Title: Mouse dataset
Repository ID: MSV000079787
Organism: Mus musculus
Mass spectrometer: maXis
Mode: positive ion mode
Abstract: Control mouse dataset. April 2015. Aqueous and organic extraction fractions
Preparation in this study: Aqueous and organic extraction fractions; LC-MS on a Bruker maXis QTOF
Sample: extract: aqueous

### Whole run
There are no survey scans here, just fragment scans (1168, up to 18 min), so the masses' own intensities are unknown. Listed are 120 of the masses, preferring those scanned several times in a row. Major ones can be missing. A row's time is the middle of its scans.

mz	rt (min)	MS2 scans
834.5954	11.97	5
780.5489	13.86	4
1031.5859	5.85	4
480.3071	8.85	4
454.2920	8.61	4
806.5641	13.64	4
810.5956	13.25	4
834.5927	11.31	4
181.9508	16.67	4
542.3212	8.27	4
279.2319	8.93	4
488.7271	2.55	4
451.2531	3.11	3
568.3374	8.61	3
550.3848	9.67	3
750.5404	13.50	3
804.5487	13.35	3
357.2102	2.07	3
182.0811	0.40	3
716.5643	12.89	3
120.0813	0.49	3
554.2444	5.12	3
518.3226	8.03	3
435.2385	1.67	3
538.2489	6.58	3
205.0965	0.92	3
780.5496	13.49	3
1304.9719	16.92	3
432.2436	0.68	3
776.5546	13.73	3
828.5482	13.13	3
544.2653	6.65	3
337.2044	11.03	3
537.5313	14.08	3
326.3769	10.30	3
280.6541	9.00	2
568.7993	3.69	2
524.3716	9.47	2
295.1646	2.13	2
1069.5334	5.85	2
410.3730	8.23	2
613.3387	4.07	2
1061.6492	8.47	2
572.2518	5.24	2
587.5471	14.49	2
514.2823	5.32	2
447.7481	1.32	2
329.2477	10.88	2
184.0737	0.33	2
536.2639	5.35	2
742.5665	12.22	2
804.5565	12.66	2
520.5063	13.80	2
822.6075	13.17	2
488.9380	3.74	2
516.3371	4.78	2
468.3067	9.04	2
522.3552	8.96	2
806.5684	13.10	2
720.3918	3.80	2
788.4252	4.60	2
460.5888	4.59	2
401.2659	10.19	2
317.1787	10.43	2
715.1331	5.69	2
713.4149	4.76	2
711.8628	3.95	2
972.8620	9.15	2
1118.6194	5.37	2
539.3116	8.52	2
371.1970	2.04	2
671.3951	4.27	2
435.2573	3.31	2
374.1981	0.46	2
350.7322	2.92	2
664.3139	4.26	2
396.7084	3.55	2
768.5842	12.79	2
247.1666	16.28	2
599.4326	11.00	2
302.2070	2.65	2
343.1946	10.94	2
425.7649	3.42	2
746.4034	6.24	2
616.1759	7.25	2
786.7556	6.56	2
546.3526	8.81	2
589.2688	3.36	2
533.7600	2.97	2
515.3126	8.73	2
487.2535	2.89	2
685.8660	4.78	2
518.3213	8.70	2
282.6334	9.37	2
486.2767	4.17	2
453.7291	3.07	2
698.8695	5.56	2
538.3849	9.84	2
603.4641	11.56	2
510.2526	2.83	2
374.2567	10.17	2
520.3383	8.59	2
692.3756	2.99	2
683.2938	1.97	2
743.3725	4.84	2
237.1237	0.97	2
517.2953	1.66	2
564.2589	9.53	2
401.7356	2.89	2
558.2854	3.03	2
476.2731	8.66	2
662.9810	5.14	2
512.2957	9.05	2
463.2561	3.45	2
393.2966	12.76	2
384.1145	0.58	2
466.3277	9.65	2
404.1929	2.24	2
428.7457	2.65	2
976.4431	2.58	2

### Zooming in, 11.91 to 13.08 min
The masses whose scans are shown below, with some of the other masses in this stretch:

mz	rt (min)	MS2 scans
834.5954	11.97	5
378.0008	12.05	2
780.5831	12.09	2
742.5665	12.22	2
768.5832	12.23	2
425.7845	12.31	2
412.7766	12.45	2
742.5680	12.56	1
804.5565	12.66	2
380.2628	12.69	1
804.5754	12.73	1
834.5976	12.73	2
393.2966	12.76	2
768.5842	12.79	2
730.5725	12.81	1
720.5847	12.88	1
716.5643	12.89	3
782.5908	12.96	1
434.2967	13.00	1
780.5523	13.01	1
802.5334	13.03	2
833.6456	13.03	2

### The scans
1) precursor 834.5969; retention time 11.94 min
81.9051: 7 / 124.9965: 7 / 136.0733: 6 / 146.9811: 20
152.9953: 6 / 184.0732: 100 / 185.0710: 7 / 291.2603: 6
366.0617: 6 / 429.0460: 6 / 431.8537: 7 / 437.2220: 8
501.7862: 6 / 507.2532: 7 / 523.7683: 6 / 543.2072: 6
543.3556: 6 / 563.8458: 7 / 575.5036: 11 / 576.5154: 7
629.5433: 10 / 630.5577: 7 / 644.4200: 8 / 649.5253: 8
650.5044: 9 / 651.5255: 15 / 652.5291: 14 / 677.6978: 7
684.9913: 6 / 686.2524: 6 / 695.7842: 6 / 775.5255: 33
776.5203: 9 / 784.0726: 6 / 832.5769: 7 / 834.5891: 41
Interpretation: C48H85NO8P+; most likely C48H84NO8P as [M+H]+. No structure assigned. Class: Glycerophospholipids.
Peak formulas, by exact mass:
834.5891 C48H85NO8P+ (precursor)
776.5203 C44H75NO8P+ (loss of C4H10)
775.5255 C45H76O8P+ (loss of C3H9N)
575.5036 C37H67O4+
543.3556 C33H52O4P+
507.2532 C27H40O7P+
184.0732 C5H15NO4P+
152.9953 C3H6O5P+

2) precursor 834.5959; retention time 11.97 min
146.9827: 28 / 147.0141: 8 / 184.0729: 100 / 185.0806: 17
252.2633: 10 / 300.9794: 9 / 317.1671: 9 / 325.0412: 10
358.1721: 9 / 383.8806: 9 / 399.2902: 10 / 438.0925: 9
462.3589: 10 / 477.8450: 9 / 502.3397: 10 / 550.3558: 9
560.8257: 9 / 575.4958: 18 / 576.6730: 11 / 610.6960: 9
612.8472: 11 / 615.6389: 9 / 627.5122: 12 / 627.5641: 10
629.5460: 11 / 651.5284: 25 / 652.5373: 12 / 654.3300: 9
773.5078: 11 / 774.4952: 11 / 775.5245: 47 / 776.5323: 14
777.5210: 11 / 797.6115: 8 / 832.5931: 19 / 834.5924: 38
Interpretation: Likely the lipid PC 40:6 (C48H84NO8P, [M+H]+).
Peak formulas, by exact mass:
834.5924 C48H85NO8P+ (precursor)
776.5323 C45H77O8P+•
775.5245 C45H76O8P+ (loss of C3H9N)
629.5460 C41H73O4+
627.5122 C37H72O5P+
462.3589 C28H48NO4+
399.2902 C26H39O3+
185.0806 C9H13O4+
184.0729 C5H15NO4P+
146.9827 C4H4O4P+

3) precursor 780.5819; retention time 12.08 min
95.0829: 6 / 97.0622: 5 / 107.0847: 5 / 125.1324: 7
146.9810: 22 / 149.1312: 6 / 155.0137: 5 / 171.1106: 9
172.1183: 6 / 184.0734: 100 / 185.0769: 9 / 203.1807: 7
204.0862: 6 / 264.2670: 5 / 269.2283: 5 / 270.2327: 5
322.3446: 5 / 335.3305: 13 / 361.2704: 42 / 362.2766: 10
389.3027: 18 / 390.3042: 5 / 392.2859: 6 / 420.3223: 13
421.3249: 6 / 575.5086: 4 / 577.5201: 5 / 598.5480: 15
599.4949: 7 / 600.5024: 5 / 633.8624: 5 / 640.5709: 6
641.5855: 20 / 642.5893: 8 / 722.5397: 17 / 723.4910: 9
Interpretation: Best ion formula, uncertain: C45H83NO7P+.
Peak formulas, by exact mass:
641.5855 C43H77O3+
577.5201 C37H69O4+
389.3027 C25H41O3+
361.2704 C23H37O3+
335.3305 C23H43O+
322.3446 C22H44N+
264.2670 C18H34N+
184.0734 C5H15NO4P+
149.1312 C11H17+
125.1324 C9H17+
107.0847 C8H11+

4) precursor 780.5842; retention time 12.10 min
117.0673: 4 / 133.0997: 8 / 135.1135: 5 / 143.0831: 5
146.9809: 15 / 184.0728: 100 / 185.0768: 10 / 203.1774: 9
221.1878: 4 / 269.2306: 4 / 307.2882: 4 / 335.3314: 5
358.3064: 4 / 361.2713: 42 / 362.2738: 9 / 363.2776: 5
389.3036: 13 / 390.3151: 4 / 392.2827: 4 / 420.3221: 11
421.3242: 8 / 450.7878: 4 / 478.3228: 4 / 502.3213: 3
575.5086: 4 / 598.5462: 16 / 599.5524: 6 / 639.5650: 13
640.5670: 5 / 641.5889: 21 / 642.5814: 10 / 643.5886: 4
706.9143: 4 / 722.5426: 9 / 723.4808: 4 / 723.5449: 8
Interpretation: Best ion formula, uncertain: C45H83NO7P+. Class: Glycerophospholipids.
Peak formulas, by exact mass:
722.5426 C42H77NO6P+ (loss of C3H6O)
642.5814 C42H76NO3+
641.5889 C43H77O3+
389.3036 C25H41O3+
361.2713 C23H37O3+
335.3314 C23H43O+
203.1774 C15H23+
184.0728 C5H15NO4P+
133.0997 C10H13+

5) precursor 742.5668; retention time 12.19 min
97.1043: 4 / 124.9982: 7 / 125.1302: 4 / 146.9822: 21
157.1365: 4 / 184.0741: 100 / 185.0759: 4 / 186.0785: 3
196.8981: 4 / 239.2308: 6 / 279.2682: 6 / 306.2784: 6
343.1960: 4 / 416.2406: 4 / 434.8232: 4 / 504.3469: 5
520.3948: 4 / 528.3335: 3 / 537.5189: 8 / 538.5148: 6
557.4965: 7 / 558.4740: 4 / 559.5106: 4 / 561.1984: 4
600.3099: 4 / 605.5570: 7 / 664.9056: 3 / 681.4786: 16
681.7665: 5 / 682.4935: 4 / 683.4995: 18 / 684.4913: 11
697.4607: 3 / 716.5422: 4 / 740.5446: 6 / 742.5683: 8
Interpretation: Likely the lipid PC O-34:3 (C42H80NO7P, [M+H]+). This scan alone may not settle the call.
Peak formulas, by exact mass:
742.5683 C42H81NO7P+ (precursor)
684.4913 C38H71NO7P+ (loss of C4H10)
683.4995 C39H72O7P+ (loss of C3H9N)
538.5148 C34H68NO3+
504.3469 C26H51NO6P+
306.2784 C20H36NO+
279.2682 C19H35O+

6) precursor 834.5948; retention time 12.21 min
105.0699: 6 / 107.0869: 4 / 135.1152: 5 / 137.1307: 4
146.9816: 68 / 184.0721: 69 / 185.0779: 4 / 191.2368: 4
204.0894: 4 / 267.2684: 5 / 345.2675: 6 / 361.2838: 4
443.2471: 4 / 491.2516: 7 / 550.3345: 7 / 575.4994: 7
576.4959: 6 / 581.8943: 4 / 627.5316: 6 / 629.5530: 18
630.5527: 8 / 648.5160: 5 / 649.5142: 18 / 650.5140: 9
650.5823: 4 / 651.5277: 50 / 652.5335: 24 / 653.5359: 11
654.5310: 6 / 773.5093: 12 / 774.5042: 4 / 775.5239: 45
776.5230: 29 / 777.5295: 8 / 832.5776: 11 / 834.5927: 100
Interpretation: C48H85NO8P+; most likely C48H84NO8P as [M+H]+. No structure assigned. Class: Glycerophospholipids. This scan alone may not settle the call.
Peak formulas, by exact mass:
834.5927 C48H85NO8P+ (precursor)
776.5230 C44H75NO8P+ (loss of C4H10)
775.5239 C45H76O8P+ (loss of C3H9N)
630.5527 C37H77NO4P+
627.5316 C41H71O4+
576.4959 C36H66NO4+
575.4994 C37H67O4+
491.2516 C27H40O6P+
361.2838 C20H42O3P+
267.2684 C18H35O+
184.0721 C5H15NO4P+
105.0699 C8H9+

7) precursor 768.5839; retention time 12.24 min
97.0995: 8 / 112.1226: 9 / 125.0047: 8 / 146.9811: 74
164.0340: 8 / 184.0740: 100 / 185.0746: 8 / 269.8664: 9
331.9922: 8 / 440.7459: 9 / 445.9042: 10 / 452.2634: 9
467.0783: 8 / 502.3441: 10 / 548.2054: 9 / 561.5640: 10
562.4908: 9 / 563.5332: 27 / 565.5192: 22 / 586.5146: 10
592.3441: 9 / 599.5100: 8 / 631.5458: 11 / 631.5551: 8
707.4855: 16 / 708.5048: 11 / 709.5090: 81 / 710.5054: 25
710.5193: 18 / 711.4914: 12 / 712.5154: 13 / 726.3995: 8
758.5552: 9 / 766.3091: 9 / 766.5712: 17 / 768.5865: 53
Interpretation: Best ion formula, uncertain: C42H84NNaO7P+. Class: Glycerophospholipids.
Peak formulas, by exact mass:
768.5865 C42H84NNaO7P+ (precursor)
710.5054 C38H74NNaO7P+ (loss of C4H10)
709.5090 C39H75NaO7P+ (loss of C3H9N)
599.5100 C34H73NaO4P+
586.5146 C36H69NNaO3+
164.0340 C8H6NO3+
146.9811 C2H5NaO4P+

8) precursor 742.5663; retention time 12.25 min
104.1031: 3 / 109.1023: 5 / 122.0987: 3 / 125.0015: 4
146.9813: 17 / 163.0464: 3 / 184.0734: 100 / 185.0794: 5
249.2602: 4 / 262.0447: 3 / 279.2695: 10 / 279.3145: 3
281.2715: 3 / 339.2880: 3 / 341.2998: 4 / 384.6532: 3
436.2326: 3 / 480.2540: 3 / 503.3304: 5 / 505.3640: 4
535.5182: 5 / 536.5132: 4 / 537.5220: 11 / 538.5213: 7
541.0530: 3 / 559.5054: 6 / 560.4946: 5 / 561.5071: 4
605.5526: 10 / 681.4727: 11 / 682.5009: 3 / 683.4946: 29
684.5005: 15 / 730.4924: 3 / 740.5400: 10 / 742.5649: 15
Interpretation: Likely the lipid PC O-34:3 (C42H80NO7P, [M+H]+).
Peak formulas, by exact mass:
742.5649 C42H81NO7P+ (precursor)
683.4946 C39H72O7P+ (loss of C3H9N)
605.5526 C39H73O4+
559.5054 C37H67O3+
538.5213 C34H68NO3+
537.5220 C35H69O3+
279.2695 C19H35O+
184.0734 C5H15NO4P+

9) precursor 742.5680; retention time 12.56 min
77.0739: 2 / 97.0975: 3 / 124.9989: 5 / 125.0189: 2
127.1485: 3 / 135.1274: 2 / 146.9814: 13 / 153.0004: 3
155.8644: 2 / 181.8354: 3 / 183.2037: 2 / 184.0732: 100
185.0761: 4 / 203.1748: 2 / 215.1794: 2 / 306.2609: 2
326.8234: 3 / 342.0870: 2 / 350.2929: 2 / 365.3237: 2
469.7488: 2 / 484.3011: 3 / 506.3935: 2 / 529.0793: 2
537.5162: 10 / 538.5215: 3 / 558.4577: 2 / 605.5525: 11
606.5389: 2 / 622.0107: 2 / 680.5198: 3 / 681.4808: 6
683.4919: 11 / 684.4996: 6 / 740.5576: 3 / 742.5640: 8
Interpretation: Likely the lipid PC O-34:3 (C42H80NO7P, [M+H]+).
Peak formulas, by exact mass:
684.4996 C38H71NO7P+ (loss of C4H10)
605.5525 C39H73O4+
184.0732 C5H15NO4P+
124.9989 C2H6O4P+

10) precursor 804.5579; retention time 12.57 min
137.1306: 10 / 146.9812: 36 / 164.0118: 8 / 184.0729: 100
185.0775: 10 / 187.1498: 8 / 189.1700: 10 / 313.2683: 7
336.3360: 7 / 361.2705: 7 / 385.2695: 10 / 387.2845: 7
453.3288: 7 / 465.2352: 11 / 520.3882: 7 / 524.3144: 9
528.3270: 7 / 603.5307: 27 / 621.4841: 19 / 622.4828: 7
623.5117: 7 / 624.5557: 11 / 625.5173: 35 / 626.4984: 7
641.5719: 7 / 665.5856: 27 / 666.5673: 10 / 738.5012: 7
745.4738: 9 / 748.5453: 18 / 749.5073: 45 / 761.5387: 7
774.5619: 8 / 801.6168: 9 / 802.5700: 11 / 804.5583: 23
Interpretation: C46H79NO8P+; most likely C46H78NO8P as [M+H]+. No structure assigned. This scan alone may not settle the call.
Peak formulas, by exact mass:
804.5583 C46H79NO8P+ (precursor)
749.5073 C43H74O8P+ (loss of C3H5N)
745.4738 C43H70O8P+ (loss of C3H9N)
738.5012 C41H73NO8P+ (loss of C5H6)
665.5856 C45H77O3+
624.5557 C38H74NO5+
623.5117 C38H72O4P+
603.5307 C39H71O4+
524.3144 C28H47NO6P+
520.3882 C31H55NO3P+
385.2695 C18H42O6P+
361.2705 C23H37O3+
184.0729 C5H15NO4P+

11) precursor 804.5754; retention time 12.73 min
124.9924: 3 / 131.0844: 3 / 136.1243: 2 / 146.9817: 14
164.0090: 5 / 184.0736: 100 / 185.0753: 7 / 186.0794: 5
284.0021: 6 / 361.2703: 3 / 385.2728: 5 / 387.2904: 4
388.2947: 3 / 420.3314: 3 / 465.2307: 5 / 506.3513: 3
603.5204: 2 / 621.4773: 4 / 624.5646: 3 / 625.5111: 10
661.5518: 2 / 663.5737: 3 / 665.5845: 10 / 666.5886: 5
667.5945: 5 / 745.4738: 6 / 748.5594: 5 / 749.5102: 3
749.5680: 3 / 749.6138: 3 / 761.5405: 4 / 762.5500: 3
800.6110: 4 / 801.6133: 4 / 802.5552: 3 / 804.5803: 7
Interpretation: Best ion formula, uncertain: C43H83NO10P+. Class: Glycerophospholipids.
Peak formulas, by exact mass:
804.5803 C43H83NO10P+ (precursor)
184.0736 C5H15NO4P+

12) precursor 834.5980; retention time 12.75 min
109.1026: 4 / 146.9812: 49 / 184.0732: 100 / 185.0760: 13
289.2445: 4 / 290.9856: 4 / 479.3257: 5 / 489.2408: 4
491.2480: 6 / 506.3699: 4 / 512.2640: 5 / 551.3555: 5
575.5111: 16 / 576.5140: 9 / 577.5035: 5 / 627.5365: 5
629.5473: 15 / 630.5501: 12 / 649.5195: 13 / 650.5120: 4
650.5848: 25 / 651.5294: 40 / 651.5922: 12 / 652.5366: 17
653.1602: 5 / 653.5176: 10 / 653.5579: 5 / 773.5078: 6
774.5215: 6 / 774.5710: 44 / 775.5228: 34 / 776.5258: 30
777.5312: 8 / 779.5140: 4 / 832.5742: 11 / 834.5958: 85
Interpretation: Likely the lipid PC 40:6 (C48H84NO8P, [M+H]+).
Peak formulas, by exact mass:
834.5958 C48H85NO8P+ (precursor)
776.5258 C44H75NO8P+ (loss of C4H10)
775.5228 C45H76O8P+ (loss of C3H9N)
651.5922 C41H79O5+
629.5473 C41H73O4+
627.5365 C41H71O4+
479.3257 C28H48O4P+
184.0732 C5H15NO4P+

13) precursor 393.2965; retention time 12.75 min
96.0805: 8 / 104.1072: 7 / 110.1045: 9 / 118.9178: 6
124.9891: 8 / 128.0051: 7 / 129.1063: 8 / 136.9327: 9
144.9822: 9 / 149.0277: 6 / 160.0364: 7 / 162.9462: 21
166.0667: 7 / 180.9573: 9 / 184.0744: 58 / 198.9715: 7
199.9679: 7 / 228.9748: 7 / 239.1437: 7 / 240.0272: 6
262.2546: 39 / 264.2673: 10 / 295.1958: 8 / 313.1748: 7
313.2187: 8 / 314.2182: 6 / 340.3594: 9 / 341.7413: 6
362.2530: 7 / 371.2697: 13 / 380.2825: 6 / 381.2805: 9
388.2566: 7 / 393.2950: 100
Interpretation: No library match. No formula scored well. Mass differences fit CH5N to 362.2530. By mass alone: 104.1072 C5H14NO+, 96.0805 C6H10N+.

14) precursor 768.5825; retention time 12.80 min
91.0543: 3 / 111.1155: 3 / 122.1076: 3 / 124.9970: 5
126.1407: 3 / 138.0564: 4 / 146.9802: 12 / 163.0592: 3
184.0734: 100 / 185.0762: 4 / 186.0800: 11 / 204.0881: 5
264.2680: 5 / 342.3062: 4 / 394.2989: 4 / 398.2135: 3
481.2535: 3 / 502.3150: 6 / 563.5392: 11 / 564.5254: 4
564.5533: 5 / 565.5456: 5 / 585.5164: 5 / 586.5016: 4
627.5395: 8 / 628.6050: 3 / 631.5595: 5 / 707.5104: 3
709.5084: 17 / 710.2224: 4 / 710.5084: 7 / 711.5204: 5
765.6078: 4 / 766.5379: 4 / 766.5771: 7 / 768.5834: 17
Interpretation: Tentatively the lipid PC O-36:4 (C44H82NO7P, [M+H]+).
Peak formulas, by exact mass:
710.5084 C40H73NO7P+ (loss of C4H10)
564.5533 C40H70N+
563.5392 C37H71O3+
264.2680 C18H34N+
184.0734 C5H15NO4P+

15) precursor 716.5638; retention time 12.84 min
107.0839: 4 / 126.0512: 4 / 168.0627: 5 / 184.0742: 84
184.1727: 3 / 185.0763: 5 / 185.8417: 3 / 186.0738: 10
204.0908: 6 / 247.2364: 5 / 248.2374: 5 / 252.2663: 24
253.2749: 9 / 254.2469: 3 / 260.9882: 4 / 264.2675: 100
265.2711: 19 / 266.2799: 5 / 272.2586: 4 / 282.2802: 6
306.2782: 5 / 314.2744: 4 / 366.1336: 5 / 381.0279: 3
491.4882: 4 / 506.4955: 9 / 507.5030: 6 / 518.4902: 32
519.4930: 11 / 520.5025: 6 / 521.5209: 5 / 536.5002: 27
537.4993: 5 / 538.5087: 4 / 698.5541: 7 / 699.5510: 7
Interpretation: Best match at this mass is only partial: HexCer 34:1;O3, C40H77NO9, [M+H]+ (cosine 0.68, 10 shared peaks). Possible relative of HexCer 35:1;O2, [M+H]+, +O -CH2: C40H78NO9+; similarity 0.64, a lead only. No formula scored well. Mass differences fit C6H12O6 to 536.5002.

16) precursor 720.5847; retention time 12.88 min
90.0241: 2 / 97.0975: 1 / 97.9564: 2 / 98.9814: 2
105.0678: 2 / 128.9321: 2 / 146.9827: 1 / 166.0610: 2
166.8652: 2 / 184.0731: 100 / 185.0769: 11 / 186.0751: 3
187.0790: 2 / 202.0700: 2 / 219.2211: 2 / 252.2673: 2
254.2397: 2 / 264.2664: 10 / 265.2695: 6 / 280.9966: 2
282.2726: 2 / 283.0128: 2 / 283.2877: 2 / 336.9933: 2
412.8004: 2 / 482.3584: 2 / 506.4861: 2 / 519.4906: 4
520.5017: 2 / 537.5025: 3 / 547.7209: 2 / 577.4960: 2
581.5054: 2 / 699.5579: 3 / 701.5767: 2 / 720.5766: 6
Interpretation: ether phosphatidylcholine; PC O-32:0; C40H82NO7P; [M+H]+.
Peak formulas, by exact mass:
264.2664 C18H34N+
184.0731 C5H15NO4P+

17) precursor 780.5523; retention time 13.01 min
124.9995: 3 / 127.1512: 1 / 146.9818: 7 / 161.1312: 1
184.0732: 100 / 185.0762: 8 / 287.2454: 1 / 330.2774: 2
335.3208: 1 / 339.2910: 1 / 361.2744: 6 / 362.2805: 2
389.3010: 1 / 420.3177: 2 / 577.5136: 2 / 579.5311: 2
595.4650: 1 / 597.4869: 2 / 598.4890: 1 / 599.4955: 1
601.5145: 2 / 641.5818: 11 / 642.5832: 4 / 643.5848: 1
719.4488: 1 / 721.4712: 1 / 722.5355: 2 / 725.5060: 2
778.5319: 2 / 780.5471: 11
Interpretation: C44H79NO8P+; most likely C44H78NO8P as [M+H]+. No structure assigned. Class: Glycerophospholipids.
Peak formulas, by exact mass:
780.5471 C44H79NO8P+ (precursor)
361.2744 C23H37O3+
184.0732 C5H15NO4P+

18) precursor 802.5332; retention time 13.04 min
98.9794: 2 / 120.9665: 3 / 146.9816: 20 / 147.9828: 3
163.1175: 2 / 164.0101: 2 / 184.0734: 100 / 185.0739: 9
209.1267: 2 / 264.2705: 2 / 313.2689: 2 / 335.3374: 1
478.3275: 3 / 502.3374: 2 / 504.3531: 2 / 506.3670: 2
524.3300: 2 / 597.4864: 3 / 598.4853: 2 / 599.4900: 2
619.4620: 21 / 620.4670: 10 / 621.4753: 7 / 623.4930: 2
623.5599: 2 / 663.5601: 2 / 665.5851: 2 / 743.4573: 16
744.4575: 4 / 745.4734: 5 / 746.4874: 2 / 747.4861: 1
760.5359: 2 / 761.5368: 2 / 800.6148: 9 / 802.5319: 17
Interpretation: Elutes with scan 17, and the two masses fit one molecule, C44H78NO8P, as [M+H]+ there and [M+Na]+ here. The ion is then C44H78NNaO8P+.
Peak formulas, by exact mass:
802.5319 C44H78NNaO8P+ (precursor)
745.4734 C41H71NaO8P+ (loss of C3H7N)
744.4575 C40H68NNaO8P+ (loss of C4H10)
743.4573 C41H69NaO8P+ (loss of C3H9N)
146.9816 C2H5NaO4P+

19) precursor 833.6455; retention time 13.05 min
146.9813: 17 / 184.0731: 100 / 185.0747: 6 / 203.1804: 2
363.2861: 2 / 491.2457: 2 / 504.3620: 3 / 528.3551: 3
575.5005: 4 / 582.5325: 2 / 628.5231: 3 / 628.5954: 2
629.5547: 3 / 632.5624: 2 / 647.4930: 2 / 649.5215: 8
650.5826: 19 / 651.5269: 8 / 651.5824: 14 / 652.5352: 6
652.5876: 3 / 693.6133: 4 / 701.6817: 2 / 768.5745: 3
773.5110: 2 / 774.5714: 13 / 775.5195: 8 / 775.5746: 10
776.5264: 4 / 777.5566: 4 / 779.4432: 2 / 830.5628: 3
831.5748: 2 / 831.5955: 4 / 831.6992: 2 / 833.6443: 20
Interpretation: The ion is C47H91N2NaO6P+. Class: Sphingolipids.
Peak formulas, by exact mass:
833.6443 C47H91N2NaO6P+ (precursor)
775.5746 C43H81N2NaO6P+ (loss of C4H10)
774.5714 C44H82NNaO6P+ (loss of C3H9N)
146.9813 C2H5NaO4P+

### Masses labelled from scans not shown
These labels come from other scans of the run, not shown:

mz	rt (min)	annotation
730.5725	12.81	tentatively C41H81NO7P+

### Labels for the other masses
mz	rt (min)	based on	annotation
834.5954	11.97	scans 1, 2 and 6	likely PC 40:6, C48H84NO8P [M+H]+
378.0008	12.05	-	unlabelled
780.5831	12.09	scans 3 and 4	tentatively C45H83NO7P+
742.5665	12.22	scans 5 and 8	likely PC O-34:3, C42H80NO7P [M+H]+
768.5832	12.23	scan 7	tentatively C42H84NNaO7P+
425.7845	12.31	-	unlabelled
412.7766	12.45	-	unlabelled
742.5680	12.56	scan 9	likely PC O-34:3, C42H80NO7P [M+H]+
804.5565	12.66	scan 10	probably C46H78NO8P [M+H]+
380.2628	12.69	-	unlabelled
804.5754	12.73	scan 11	tentatively C43H83NO10P+
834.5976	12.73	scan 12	likely PC 40:6, C48H84NO8P [M+H]+
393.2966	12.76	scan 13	unlabelled
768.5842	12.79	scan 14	tentatively PC O-36:4, C44H82NO7P [M+H]+
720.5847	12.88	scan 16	PC O-32:0, C40H82NO7P [M+H]+
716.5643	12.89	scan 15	unlabelled
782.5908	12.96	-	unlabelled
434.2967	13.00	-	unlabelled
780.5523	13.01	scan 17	probably C44H78NO8P [M+H]+
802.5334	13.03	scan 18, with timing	probably [M+Na]+ of the molecule that gives 780.5523 (C44H78NO8P)
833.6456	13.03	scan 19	C47H91N2NaO6P+

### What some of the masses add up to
- At 13.01 min, 2 masses probably come from one molecule, C44H78NO8P: 780.5523 [M+H]+ and 802.5334 [M+Na]+.